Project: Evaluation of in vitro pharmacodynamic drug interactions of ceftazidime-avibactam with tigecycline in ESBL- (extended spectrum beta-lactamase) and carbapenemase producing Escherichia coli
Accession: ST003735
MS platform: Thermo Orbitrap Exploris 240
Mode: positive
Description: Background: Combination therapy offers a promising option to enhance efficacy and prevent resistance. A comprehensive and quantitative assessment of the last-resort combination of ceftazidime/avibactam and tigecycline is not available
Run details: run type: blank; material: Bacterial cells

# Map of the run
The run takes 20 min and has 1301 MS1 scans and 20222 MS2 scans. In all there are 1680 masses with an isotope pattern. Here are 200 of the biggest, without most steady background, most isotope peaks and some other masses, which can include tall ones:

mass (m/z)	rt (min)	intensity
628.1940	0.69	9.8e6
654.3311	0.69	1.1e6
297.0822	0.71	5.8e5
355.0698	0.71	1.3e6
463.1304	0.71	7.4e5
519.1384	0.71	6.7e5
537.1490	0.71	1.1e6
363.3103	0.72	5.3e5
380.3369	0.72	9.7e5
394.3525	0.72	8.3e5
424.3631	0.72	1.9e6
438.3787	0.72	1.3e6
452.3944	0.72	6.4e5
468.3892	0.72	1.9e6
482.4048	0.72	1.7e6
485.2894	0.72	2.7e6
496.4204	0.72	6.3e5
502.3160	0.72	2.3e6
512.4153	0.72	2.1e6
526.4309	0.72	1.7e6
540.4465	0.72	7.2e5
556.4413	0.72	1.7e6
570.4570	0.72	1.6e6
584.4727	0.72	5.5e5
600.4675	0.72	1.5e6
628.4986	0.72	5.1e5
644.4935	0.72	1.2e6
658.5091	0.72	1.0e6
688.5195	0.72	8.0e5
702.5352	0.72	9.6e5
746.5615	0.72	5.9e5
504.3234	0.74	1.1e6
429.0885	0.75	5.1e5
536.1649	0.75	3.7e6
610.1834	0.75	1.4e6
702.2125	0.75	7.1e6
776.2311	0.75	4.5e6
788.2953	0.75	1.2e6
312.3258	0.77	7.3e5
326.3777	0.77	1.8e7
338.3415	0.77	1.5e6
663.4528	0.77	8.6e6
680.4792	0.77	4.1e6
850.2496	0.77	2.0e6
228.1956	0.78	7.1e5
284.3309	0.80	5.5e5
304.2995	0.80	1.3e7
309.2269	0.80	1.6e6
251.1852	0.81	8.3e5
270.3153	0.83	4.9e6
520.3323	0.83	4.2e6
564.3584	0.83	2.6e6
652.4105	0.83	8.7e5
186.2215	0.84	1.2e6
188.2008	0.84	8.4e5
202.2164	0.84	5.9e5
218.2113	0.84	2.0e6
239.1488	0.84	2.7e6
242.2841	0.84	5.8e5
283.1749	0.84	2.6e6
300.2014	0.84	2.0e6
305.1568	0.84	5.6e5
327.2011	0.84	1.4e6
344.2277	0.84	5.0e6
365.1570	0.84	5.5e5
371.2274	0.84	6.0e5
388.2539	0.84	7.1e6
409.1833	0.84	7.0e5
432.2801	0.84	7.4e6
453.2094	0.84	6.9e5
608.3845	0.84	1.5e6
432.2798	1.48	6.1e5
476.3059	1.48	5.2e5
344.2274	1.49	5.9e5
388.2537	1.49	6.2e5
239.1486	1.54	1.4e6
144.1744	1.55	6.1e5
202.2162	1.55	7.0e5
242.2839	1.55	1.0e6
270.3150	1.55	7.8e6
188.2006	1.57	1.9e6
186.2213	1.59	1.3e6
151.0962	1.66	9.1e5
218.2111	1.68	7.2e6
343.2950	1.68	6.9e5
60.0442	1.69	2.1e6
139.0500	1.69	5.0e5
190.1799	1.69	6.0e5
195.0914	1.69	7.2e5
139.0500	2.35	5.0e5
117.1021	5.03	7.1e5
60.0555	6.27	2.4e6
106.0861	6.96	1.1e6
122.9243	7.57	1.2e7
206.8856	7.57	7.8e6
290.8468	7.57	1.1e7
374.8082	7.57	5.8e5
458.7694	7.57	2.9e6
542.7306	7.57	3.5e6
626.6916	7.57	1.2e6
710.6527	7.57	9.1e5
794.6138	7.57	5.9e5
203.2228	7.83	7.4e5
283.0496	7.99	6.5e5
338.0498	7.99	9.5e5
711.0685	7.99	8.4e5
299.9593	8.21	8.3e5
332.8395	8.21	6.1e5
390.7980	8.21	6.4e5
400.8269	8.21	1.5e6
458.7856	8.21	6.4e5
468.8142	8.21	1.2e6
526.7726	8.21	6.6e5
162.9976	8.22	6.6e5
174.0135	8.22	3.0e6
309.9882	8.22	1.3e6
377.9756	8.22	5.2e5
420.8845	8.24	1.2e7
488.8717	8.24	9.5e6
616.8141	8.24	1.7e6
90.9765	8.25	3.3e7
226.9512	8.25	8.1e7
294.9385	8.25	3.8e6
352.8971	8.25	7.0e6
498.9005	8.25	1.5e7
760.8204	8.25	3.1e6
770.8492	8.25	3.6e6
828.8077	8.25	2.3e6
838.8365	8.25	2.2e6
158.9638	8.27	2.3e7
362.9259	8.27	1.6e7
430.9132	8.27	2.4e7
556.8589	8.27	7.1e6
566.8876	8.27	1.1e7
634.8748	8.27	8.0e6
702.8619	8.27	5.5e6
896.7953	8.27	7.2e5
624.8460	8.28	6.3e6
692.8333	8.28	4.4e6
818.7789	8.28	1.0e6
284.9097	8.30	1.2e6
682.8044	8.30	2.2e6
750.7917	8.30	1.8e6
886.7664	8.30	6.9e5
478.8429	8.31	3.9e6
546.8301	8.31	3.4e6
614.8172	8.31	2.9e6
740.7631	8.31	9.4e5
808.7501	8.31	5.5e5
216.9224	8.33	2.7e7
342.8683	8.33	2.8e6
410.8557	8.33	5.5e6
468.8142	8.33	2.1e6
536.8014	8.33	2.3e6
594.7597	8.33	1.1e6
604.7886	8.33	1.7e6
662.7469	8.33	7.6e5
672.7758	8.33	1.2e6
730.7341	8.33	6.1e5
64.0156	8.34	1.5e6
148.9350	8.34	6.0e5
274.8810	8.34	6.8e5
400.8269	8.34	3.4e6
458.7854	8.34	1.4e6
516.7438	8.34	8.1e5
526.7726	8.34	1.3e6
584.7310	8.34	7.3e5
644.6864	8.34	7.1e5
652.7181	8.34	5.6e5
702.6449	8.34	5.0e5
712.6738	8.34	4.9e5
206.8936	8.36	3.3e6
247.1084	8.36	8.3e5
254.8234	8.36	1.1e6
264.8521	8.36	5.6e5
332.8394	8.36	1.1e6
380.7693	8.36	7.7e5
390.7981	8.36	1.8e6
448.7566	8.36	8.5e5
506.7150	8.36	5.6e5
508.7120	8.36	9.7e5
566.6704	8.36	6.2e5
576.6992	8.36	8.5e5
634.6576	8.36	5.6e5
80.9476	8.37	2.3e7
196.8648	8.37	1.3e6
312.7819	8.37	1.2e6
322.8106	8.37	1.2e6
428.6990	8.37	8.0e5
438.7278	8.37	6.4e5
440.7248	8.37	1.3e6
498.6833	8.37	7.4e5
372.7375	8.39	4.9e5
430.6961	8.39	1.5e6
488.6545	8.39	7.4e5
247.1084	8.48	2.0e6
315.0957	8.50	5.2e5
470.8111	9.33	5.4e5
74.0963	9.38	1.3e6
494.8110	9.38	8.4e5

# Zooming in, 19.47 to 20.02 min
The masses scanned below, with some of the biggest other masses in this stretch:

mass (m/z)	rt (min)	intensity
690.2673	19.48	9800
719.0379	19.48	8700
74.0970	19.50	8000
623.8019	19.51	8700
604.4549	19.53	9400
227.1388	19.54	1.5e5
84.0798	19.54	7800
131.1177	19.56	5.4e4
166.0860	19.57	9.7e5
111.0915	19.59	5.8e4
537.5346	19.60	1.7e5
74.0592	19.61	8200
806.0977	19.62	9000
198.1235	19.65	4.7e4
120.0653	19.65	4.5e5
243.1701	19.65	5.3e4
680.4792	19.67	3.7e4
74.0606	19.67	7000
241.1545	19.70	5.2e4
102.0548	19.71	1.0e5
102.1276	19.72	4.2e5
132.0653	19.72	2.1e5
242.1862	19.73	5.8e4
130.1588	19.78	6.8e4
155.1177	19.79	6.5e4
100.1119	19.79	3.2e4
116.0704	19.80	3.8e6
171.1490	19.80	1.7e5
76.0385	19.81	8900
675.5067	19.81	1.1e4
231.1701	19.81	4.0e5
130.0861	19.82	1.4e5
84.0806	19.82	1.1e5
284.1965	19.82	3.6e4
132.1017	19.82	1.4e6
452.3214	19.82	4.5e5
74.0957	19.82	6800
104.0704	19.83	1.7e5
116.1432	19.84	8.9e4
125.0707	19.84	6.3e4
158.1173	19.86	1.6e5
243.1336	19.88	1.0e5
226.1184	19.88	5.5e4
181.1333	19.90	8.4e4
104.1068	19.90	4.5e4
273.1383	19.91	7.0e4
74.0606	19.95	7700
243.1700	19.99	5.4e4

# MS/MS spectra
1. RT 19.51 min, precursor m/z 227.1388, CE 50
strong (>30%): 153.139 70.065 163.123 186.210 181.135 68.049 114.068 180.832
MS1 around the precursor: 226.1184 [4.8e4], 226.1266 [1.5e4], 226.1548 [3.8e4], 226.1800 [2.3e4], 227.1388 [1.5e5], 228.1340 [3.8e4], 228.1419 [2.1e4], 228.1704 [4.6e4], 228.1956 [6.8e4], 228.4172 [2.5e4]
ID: Tentative composition C11H19N2O3+.
Peaks: 163.123: C10H15N2+ (loss of CH2O2 + H2O) | 153.139: C9H17N2+ (loss of C2H2O3) | 70.065: C4H8N+ | 68.049: C4H6N+

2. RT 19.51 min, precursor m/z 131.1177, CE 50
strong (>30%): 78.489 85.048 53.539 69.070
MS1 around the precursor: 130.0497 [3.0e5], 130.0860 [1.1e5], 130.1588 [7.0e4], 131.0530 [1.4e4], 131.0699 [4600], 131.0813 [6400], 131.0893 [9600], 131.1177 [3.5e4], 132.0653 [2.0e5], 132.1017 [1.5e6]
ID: Composition C6H15N2O+; not identified further. This scan alone may not settle the call. Some main peaks are unassigned, so the spectrum may be mixed. The spectrum may be mixed.

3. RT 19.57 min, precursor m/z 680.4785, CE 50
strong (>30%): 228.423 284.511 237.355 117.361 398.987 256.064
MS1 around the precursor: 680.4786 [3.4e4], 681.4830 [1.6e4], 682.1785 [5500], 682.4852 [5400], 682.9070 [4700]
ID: Composition C42H67NO4P+; not identified further. Another ion of the same compound would help confirm this. Some main peaks are unassigned, so the spectrum may be mixed.

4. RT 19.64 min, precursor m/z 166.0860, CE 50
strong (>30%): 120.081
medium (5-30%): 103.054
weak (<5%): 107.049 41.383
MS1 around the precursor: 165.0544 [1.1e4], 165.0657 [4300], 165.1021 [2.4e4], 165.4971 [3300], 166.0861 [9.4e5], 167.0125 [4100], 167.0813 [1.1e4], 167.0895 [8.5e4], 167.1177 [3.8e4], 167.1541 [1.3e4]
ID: C9H11NO2, seen as [M+H]+; assigned to Phenylalanine, NC(Cc1ccccc1)C(=O)O. Likely class: Carboxylic acids and derivatives.
Peaks: 120.081: C8H10N+ phenylalanine immonium | 103.054: C8H7+ (loss of CH5NO2)
Candidates for C9H11NO2 [M+H]+, with the chance of each: Phenylalanine, NC(Cc1ccccc1)C(=O)O 95% | other 5%

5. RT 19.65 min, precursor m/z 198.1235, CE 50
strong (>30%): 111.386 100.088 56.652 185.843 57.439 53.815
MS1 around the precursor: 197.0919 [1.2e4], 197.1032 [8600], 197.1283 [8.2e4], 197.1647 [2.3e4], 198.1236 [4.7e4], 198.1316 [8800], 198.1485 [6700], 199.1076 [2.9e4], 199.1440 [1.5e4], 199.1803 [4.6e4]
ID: Tentative composition C9H16N3O2+. Another ion of the same compound would help confirm this. Some main peaks are unassigned, so the spectrum may be mixed.

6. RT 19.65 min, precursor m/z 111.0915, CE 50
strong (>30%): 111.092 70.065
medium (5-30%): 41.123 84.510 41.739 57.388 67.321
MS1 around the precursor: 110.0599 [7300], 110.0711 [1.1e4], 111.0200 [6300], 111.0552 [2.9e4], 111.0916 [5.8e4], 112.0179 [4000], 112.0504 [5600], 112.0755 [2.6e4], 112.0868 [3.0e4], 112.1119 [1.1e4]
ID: Composition C6H11N2+; not identified further. This scan alone may not settle the call.

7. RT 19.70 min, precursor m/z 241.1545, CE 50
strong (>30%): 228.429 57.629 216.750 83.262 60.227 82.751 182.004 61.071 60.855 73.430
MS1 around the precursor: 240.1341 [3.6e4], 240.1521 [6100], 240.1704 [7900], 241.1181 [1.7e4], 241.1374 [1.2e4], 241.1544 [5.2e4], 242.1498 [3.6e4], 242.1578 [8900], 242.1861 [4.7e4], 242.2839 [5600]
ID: Composition C12H21N2O3+; not identified further. This scan alone may not settle the call. Some main peaks are unassigned, so the spectrum may be mixed.

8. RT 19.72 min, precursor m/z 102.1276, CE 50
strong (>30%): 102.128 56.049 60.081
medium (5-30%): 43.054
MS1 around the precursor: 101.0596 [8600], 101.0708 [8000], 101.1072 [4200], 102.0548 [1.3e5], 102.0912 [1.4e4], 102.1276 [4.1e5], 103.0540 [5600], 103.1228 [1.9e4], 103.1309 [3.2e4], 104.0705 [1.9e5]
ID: Composition C6H16N+; not identified further.
Peaks: 102.128: precursor | 60.081: C3H10N+ (loss of C3H6) | 43.054: C3H7+ (loss of C3H9N)

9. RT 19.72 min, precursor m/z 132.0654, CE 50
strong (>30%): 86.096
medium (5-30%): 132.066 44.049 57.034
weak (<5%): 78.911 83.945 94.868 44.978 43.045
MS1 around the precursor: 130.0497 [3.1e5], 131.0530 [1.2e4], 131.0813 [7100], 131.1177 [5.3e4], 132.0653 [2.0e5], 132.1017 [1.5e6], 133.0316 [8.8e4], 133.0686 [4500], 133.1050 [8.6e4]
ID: Composition C5H10NO3+; not identified further. Another ion of the same compound would help confirm this. Some main peaks are unassigned, so the spectrum may be mixed. The spectrum may be mixed.

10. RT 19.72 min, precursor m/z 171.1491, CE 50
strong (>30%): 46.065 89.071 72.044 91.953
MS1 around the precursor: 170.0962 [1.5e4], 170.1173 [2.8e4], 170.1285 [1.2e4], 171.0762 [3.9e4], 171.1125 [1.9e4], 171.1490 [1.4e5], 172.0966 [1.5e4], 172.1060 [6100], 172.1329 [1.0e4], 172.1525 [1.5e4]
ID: Ion C9H19N2O+, likely [M+H]+ of C9H18N2O; structure open.
Peaks: 89.071: C3H9N2O+ (loss of C6H10) | 72.044: C3H6NO+ (loss of C6H13N) | 46.065: C2H8N+
Candidates for C9H18N2O [M+H]+, with the chance of each: 1-Cyclohexyl-3-ethylurea, CCNC(=O)NC1CCCCC1 9% | 3-Cyclohexyl-1,1-dimethylurea, CN(C)C(=O)NC1CCCCC1 5% | other 86%

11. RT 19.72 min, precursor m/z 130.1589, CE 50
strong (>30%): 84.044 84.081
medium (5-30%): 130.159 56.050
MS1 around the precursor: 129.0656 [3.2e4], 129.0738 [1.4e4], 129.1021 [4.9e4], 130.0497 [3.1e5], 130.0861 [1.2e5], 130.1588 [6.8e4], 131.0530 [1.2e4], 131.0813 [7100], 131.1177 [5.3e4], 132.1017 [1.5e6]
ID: Tentative composition C8H20N+. Some main peaks are unassigned, so the spectrum may be mixed. The spectrum may be mixed.

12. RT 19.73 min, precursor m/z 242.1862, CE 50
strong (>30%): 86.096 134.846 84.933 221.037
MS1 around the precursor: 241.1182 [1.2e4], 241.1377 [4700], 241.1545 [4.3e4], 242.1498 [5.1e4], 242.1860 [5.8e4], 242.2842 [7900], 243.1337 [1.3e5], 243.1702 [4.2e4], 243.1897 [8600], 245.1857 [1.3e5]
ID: Composition C12H24N3O2+; not identified further. This scan alone may not settle the call. Some main peaks are unassigned, so the spectrum may be mixed. The spectrum may be mixed.

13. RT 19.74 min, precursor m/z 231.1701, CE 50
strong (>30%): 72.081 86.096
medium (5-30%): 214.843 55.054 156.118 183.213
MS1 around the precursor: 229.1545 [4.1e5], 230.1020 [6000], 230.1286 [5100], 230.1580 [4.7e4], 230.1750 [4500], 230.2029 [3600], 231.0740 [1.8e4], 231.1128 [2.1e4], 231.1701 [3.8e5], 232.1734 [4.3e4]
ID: [M+H]+ of C11H22N2O3; a weak lead is ValylIsoleucine, CCC(C)C(NC(=O)C(N)C(C)C)C(=O)O or something close to it.
Peaks: 86.096: C5H12N+ | 72.081: C4H10N+ | 55.054: C4H7+

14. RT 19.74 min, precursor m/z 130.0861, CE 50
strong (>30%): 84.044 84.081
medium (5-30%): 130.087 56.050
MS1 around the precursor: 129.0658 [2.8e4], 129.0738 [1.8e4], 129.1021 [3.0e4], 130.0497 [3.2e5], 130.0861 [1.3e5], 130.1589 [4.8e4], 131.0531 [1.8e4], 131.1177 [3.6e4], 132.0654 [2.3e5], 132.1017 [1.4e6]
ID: [M+H]+ of C6H11NO2; best candidate, uncertain: Pipecolic acid, O=C(O)C1CCCCN1. The spectrum may be mixed.
Peaks: 130.087: precursor | 84.081: C5H10N+ (loss of CH2O2) | 84.044: C4H6NO+ (loss of C2H6O) | 56.050: C3H6N+ (loss of C3H6O2)
Candidates for C6H11NO2 [M+H]+, with the chance of each: Pipecolic acid, O=C(O)C1CCCCN1 69% | other 31%

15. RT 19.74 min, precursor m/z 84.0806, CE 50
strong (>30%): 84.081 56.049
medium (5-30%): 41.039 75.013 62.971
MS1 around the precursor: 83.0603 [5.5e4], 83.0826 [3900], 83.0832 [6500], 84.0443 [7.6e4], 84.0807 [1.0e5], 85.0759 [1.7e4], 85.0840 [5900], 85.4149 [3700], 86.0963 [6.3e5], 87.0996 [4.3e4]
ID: Ion C5H10N+, likely [M+H]+ of C5H9N; structure open.
Peaks: 84.081: precursor | 56.049: C3H6N+ (loss of C2H4) | 41.039: C3H5+ (loss of C2H5N)
Candidates for C5H9N [M+H]+, with the chance of each: Pentanenitrile, CCCCC#N 25% | 2-Methylbutyronitrile, CCC(C)C#N 3% | other 72%

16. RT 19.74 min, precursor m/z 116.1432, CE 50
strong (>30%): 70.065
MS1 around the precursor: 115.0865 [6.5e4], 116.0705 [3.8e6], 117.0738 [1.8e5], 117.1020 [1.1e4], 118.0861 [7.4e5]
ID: Tentative composition C7H18N+. Some main peaks are unassigned, so the spectrum may be mixed. The spectrum may be mixed.

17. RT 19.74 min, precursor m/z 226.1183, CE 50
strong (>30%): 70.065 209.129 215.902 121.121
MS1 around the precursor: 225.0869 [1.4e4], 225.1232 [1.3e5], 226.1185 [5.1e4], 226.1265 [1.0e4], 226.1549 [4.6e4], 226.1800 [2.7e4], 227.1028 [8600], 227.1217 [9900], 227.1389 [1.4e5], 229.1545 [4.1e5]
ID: Composition C10H16N3O3+; not identified further. Another ion of the same compound would help confirm this. Some main peaks are unassigned, so the spectrum may be mixed. The spectrum may be mixed.

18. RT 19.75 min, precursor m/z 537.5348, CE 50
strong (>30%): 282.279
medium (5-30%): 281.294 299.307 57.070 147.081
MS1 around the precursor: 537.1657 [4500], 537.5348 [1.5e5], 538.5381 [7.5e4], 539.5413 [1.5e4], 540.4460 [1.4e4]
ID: [M+H]+ of C34H68N2O2; a weak lead is N-[2-(hexadecanoylamino)ethyl]hexadecanamide, CCCCCCCCCCCCCCCC(=O)NCCNC(=O)CCCCCCCCCCCCCCC or something close to it.
Peaks: 282.279: C18H36NO+ | 281.294: C18H37N2+ | 147.081: C10H11O+ | 57.070: C4H9+
Candidates for C34H68N2O2 [M+H]+, with the chance of each: N-[2-(hexadecanoylamino)ethyl]hexadecanamide, CCCCCCCCCCCCCCCC(=O)NCCNC(=O)CCCCCCCCCCCCCCC 42% | other 58%

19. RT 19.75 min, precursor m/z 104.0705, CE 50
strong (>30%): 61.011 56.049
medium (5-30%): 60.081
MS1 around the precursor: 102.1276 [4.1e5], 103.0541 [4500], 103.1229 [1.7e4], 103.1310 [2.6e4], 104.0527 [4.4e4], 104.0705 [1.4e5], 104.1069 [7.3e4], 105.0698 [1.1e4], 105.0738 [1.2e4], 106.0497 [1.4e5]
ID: Ion C4H10NO2+, likely [M+H]+ of C4H9NO2; structure open.
Peaks: 60.081: C3H10N+ (loss of CO2) | 56.049: C3H6N+ (loss of CH4O2)
Candidates for C4H9NO2 [M+H]+, with the chance of each: (3-aminooxetan-3-yl)methanol, NC1(CO)COC1 11% | other 89%

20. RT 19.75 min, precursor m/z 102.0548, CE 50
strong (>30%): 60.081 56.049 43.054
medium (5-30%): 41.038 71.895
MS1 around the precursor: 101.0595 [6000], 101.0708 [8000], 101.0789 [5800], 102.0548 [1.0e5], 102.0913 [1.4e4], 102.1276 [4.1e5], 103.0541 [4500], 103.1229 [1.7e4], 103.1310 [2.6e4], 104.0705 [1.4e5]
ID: Composition C4H8NO2+; not identified further. Possibly formed in the source. The spectrum may be mixed.
Peaks: 56.049: C3H6N+ (loss of CH2O2) | 43.054: C3H7+ (loss of CHNO2) | 41.038: C3H5+ (loss of CH3NO2)

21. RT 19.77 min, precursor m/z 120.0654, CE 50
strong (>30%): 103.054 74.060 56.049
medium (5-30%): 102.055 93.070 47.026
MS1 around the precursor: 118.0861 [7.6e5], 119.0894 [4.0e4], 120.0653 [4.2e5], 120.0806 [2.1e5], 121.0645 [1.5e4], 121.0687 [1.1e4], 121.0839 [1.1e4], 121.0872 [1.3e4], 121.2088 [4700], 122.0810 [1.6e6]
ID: Composition C4H10NO3+; not identified further. Likely class: Carboxylic acids and derivatives.
Peaks: 102.055: C4H8NO2+ (loss of H2O) | 74.060: C3H8NO+ (loss of CH2O2) | 56.049: C3H6N+ (loss of CH2O2 + H2O)

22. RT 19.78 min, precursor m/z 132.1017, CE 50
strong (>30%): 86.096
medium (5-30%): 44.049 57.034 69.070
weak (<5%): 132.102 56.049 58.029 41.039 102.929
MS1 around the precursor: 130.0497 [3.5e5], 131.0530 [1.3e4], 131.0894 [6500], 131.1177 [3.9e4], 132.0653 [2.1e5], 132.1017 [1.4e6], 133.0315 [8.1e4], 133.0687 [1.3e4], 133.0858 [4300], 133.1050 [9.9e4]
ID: Likely Leucine, CC(C)CC(N)C(=O)O or a close isomer (C6H13NO2, [M+H]+). Likely class: Carboxylic acids and derivatives.
Peaks: 132.102: precursor | 86.096: C5H12N+ (loss of CH2O2) | 69.070: C5H9+ (loss of CH5NO2) | 57.034: C3H5O+ (loss of C3H9NO) | 44.049: C2H6N+ (loss of C4H8O2)

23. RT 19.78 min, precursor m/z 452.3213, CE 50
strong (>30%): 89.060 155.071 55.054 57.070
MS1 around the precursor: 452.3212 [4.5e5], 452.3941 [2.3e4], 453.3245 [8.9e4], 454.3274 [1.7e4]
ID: Likely Bis[2-(2-butoxyethoxy)ethyl] hexandioate, CCCCOCCOCCOC(=O)CCCCC(=O)OCCOCCOCCCC or a close isomer (C22H42O8, [M+NH4]+).
Peaks: 155.071: C8H11O3+ | 89.060: C4H9O2+ | 57.070: C4H9+ | 55.054: C4H7+
Candidates for C22H42O8 [M+NH4]+, with the chance of each: Bis[2-(2-butoxyethoxy)ethyl] hexandioate, CCCCOCCOCCOC(=O)CCCCC(=O)OCCOCCOCCCC 37% | other 63%

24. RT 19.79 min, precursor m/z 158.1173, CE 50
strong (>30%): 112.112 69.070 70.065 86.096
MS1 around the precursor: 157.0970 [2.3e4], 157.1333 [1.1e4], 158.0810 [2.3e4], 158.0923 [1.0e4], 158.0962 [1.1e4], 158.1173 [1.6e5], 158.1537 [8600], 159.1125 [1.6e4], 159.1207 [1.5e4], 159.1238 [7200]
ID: Ion C8H16NO2+, likely [M+H]+ of C8H15NO2; structure open. Likely class: Carboxylic acids and derivatives.
Peaks: 112.112: C7H14N+ (loss of CH2O2) | 86.096: C5H12N+ (loss of C3H4O2) | 70.065: C4H8N+ (loss of C4H8O2) | 69.070: C5H9+ (loss of C3H7NO2)
Candidates for C8H15NO2 [M+H]+, with the chance of each: 2-hydroxy-1-piperidin-1-ylpropan-1-one, CC(O)C(=O)N1CCCCC1 16% | other 84%

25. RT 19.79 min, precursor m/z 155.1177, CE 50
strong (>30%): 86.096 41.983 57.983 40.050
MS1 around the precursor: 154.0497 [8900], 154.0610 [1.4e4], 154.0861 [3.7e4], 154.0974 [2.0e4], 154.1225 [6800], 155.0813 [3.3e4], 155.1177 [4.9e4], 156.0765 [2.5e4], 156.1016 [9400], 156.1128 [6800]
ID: Composition C8H15N2O+; not identified further. Some main peaks are unassigned, so the spectrum may be mixed.

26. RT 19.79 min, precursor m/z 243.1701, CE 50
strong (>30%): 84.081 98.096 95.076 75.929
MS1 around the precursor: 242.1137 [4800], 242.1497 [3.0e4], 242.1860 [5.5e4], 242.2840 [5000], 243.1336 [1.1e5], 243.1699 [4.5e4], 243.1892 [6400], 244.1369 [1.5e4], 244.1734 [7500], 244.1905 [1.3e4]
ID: Tentative composition C12H23N2O3+. Likely class: Carboxylic acids and derivatives. The spectrum may be mixed.
Peaks: 98.096: C6H12N+ | 84.081: C5H10N+

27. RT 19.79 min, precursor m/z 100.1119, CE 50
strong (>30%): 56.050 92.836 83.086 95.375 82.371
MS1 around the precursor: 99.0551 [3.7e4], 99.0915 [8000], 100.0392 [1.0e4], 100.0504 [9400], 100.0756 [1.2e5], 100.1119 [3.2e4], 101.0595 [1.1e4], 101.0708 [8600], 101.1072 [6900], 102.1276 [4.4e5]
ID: Composition C6H14N+; not identified further. This scan alone may not settle the call. The spectrum may be mixed.

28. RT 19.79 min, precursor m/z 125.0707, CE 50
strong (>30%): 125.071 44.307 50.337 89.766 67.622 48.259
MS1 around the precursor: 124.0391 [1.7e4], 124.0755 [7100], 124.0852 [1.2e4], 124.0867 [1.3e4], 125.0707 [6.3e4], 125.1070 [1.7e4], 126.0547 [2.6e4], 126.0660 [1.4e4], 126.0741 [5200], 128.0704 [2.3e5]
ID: Tentative composition C6H9N2O+. Another ion of the same compound would help confirm this. Some main peaks are unassigned, so the spectrum may be mixed.

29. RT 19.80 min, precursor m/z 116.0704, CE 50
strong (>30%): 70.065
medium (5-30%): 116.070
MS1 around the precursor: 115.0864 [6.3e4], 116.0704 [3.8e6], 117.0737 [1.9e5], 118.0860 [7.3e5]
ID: [M+H]+ of C5H9NO2; a weak lead is Proline, O=C(O)C1CCCN1 or something close to it. Likely class: Carboxylic acids and derivatives.
Peaks: 116.070: precursor | 70.065: C4H8N+ (loss of CH2O2)
Candidates for C5H9NO2 [M+H]+, with the chance of each: Proline, O=C(O)C1CCCN1 45% | other 55%

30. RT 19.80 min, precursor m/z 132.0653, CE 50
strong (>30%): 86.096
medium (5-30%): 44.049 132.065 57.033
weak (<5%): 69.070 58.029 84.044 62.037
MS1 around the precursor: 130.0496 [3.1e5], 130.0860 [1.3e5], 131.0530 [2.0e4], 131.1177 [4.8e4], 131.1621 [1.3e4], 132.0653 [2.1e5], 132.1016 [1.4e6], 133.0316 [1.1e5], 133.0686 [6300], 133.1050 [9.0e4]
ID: Composition C5H10NO3+; not identified further. Some main peaks are unassigned, so the spectrum may be mixed. The spectrum may be mixed.

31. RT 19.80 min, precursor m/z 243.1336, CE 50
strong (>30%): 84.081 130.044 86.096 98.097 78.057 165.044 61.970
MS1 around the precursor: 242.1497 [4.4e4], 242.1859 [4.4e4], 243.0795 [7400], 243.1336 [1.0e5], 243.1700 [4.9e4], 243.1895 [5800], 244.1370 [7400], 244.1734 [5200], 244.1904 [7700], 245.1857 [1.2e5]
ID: Composition C11H19N2O4+; not identified further. This scan alone may not settle the call.
Peaks: 98.097: C6H12N+ | 86.096: C5H12N+ | 84.081: C5H10N+

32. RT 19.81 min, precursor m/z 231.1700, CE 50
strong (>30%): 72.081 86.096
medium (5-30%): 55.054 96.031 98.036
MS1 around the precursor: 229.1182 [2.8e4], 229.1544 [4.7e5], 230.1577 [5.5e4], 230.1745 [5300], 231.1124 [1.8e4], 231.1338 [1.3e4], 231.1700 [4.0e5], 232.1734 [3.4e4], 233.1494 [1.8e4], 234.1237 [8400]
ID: Ion C11H23N2O3+, likely [M+H]+ of C11H22N2O3; structure open. Likely class: Carboxylic acids and derivatives.
Peaks: 86.096: C5H12N+ | 72.081: C4H10N+ | 55.054: C4H7+
Candidates for C11H22N2O3 [M+H]+, with the chance of each: Valylleucine, CC(C)CC(NC(=O)C(N)C(C)C)C(=O)O 18% | ValylIsoleucine, CCC(C)C(NC(=O)C(N)C(C)C)C(=O)O 6% | other 76%

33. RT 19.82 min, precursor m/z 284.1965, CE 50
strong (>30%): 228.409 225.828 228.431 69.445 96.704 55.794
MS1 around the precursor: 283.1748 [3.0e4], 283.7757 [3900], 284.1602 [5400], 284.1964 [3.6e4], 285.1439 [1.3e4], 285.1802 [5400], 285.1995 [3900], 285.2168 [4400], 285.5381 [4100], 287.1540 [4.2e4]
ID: Tentative composition C14H26N3O3+. Another ion of the same compound would help confirm this. Some main peaks are unassigned, so the spectrum may be mixed.

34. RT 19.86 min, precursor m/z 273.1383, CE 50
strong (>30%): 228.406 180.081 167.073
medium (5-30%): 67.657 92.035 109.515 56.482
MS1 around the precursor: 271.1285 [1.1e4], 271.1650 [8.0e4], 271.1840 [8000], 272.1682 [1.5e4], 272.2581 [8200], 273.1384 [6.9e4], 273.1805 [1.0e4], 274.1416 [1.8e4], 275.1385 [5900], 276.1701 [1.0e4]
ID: Tentative composition C19H17N2+. Some main peaks are unassigned, so the spectrum may be mixed.

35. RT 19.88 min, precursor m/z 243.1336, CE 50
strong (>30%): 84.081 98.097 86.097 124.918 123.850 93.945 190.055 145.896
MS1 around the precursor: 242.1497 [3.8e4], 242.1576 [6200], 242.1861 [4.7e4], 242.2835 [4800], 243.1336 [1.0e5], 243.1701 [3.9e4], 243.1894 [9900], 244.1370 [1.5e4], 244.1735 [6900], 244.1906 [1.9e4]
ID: Tentative composition C11H19N2O4+. Some main peaks are unassigned, so the spectrum may be mixed.

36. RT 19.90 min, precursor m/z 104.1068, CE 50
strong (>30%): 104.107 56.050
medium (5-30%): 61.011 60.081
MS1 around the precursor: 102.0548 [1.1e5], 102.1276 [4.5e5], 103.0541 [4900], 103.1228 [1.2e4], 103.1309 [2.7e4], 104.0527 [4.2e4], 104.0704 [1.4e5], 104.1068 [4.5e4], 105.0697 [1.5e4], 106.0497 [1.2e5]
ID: [M]+ of C5H14NO; a weak lead is Choline, C[N+](C)(C)CCO or something close to it. Likely class: Organonitrogen compounds. The spectrum may be mixed.
Peaks: 104.107: precursor | 60.081: C3H10N+ (loss of C2H4O) | 56.050: C3H6N+
Candidates for C5H14NO [M]+, with the chance of each: Choline, C[N+](C)(C)CCO 38% | 1-hydroxyethyl(trimethyl)azanium, CC(O)[N+](C)(C)C 4% | other 58%

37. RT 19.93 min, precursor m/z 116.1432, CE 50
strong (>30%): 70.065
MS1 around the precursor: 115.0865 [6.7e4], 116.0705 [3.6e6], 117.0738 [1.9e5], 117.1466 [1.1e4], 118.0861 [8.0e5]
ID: Tentative composition C7H18N+. Some main peaks are unassigned, so the spectrum may be mixed. The spectrum may be mixed.

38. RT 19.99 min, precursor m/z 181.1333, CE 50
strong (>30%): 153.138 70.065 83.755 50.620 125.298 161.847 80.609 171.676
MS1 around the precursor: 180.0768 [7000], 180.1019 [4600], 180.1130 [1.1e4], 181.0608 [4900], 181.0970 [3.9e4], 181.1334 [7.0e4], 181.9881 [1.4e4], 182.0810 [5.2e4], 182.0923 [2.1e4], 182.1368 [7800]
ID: Composition C10H17N2O+; not identified further. Some main peaks are unassigned, so the spectrum may be mixed.

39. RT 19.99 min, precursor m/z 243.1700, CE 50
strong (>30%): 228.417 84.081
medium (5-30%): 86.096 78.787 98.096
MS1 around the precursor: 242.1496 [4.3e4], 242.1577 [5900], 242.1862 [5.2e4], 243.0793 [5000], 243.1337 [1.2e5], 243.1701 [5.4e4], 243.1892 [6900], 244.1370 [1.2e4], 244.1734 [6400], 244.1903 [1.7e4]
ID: Ion C12H23N2O3+, likely [M+H]+ of C12H22N2O3; structure open. Some main peaks are unassigned, so the spectrum may be mixed. The spectrum may be mixed.

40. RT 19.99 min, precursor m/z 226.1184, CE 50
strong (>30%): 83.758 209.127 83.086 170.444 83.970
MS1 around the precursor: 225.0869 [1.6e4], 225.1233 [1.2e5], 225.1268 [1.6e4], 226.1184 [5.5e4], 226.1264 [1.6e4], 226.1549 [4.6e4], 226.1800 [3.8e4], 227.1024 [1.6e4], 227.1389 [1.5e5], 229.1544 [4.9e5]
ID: Composition C10H16N3O3+; not identified further. Another ion of the same compound would help confirm this. Some main peaks are unassigned, so the spectrum may be mixed. The spectrum may be mixed.

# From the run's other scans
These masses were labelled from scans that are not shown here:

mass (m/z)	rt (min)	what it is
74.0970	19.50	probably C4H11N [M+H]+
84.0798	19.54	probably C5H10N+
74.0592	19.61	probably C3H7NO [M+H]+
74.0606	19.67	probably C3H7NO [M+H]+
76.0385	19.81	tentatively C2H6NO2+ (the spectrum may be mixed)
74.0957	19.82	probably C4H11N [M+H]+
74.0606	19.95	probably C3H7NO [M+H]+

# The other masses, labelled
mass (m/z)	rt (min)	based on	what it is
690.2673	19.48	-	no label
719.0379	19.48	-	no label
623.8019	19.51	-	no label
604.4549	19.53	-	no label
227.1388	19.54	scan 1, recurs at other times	tentatively C11H19N2O3+ (perhaps background, or a peak's tail)
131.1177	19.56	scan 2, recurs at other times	probably C6H15N2O+ (the spectrum may be mixed) (perhaps background, or a peak's tail)
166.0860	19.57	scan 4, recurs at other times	Phenylalanine, C9H11NO2 [M+H]+ (perhaps background, or a peak's tail)
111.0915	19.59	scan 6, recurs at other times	probably C6H11N2+ (perhaps background, or a peak's tail)
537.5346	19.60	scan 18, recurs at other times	tentatively N-[2-(hexadecanoylamino)ethyl]hexadecanamide or an isomer, C34H68N2O2 [M+H]+, usually a lab contaminant (perhaps background, or a peak's tail)
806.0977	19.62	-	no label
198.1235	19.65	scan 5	tentatively C9H16N3O2+ (the spectrum may be mixed)
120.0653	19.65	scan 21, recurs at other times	C4H10NO3+ (perhaps background, or a peak's tail)
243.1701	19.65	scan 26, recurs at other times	tentatively C12H23N2O3+ (the spectrum may be mixed) (perhaps background, or a peak's tail)
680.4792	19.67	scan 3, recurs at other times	probably C42H67NO4P+ (the spectrum may be mixed) (perhaps background, or a peak's tail)
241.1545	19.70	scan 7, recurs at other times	probably C12H21N2O3+ (the spectrum may be mixed) (perhaps background, or a peak's tail)
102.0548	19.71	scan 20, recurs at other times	C4H8NO2+ (the spectrum may be mixed) (perhaps background, or a peak's tail)
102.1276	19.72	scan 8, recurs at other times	C6H16N+ (perhaps background, or a peak's tail)
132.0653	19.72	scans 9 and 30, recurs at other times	probably C5H10NO3+ (the spectrum may be mixed) (perhaps background, or a peak's tail)
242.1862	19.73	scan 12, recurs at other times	probably C12H24N3O2+ (the spectrum may be mixed) (perhaps background, or a peak's tail)
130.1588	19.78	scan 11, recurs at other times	tentatively C8H20N+ (the spectrum may be mixed) (perhaps background, or a peak's tail)
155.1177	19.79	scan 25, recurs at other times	probably C8H15N2O+ (the spectrum may be mixed) (perhaps background, or a peak's tail)
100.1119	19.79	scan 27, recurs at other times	probably C6H14N+ (the spectrum may be mixed) (perhaps background, or a peak's tail)
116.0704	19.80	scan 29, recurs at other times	tentatively Proline or an isomer, C5H9NO2 [M+H]+ (perhaps background, or a peak's tail)
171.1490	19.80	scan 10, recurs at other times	probably C9H18N2O [M+H]+ (perhaps background, or a peak's tail)
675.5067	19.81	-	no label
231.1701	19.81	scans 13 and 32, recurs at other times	tentatively ValylIsoleucine or an isomer, C11H22N2O3 [M+H]+ (perhaps background, or a peak's tail)
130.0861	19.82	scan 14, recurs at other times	tentatively Pipecolic acid, C6H11NO2 [M+H]+ (the spectrum may be mixed) (perhaps background, or a peak's tail)
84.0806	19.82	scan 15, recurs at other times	probably C5H9N [M+H]+ (perhaps background, or a peak's tail)
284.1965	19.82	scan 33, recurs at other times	tentatively C14H26N3O3+ (the spectrum may be mixed) (perhaps background, or a peak's tail)
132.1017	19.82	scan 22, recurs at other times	likely Leucine or an isomer, C6H13NO2 [M+H]+ (perhaps background, or a peak's tail)
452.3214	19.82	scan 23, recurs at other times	likely Bis[2-(2-butoxyethoxy)ethyl] hexandioate or an isomer, C22H42O8 [M+NH4]+, usually a lab contaminant (perhaps background, or a peak's tail)
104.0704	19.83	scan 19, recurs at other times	probably C4H9NO2 [M+H]+ (perhaps background, or a peak's tail)
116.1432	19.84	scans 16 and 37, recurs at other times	tentatively C7H18N+ (the spectrum may be mixed) (perhaps background, or a peak's tail)
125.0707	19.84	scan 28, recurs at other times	tentatively C6H9N2O+ (the spectrum may be mixed) (perhaps background, or a peak's tail)
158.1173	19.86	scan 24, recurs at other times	probably C8H15NO2 [M+H]+ (perhaps background, or a peak's tail)
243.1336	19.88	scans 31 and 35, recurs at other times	probably C11H19N2O4+ (perhaps background, or a peak's tail)
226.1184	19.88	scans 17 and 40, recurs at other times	probably C10H16N3O3+ (the spectrum may be mixed) (perhaps background, or a peak's tail)
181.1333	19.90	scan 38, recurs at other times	probably C10H17N2O+ (the spectrum may be mixed) (perhaps background, or a peak's tail)
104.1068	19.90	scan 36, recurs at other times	tentatively Choline or an isomer, C5H14NO [M]+ (the spectrum may be mixed) (perhaps background, or a peak's tail)
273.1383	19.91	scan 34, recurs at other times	tentatively C19H17N2+ (the spectrum may be mixed) (perhaps background, or a peak's tail)
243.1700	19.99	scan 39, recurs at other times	probably C12H22N2O3 [M+H]+ (the spectrum may be mixed) (perhaps background, or a peak's tail)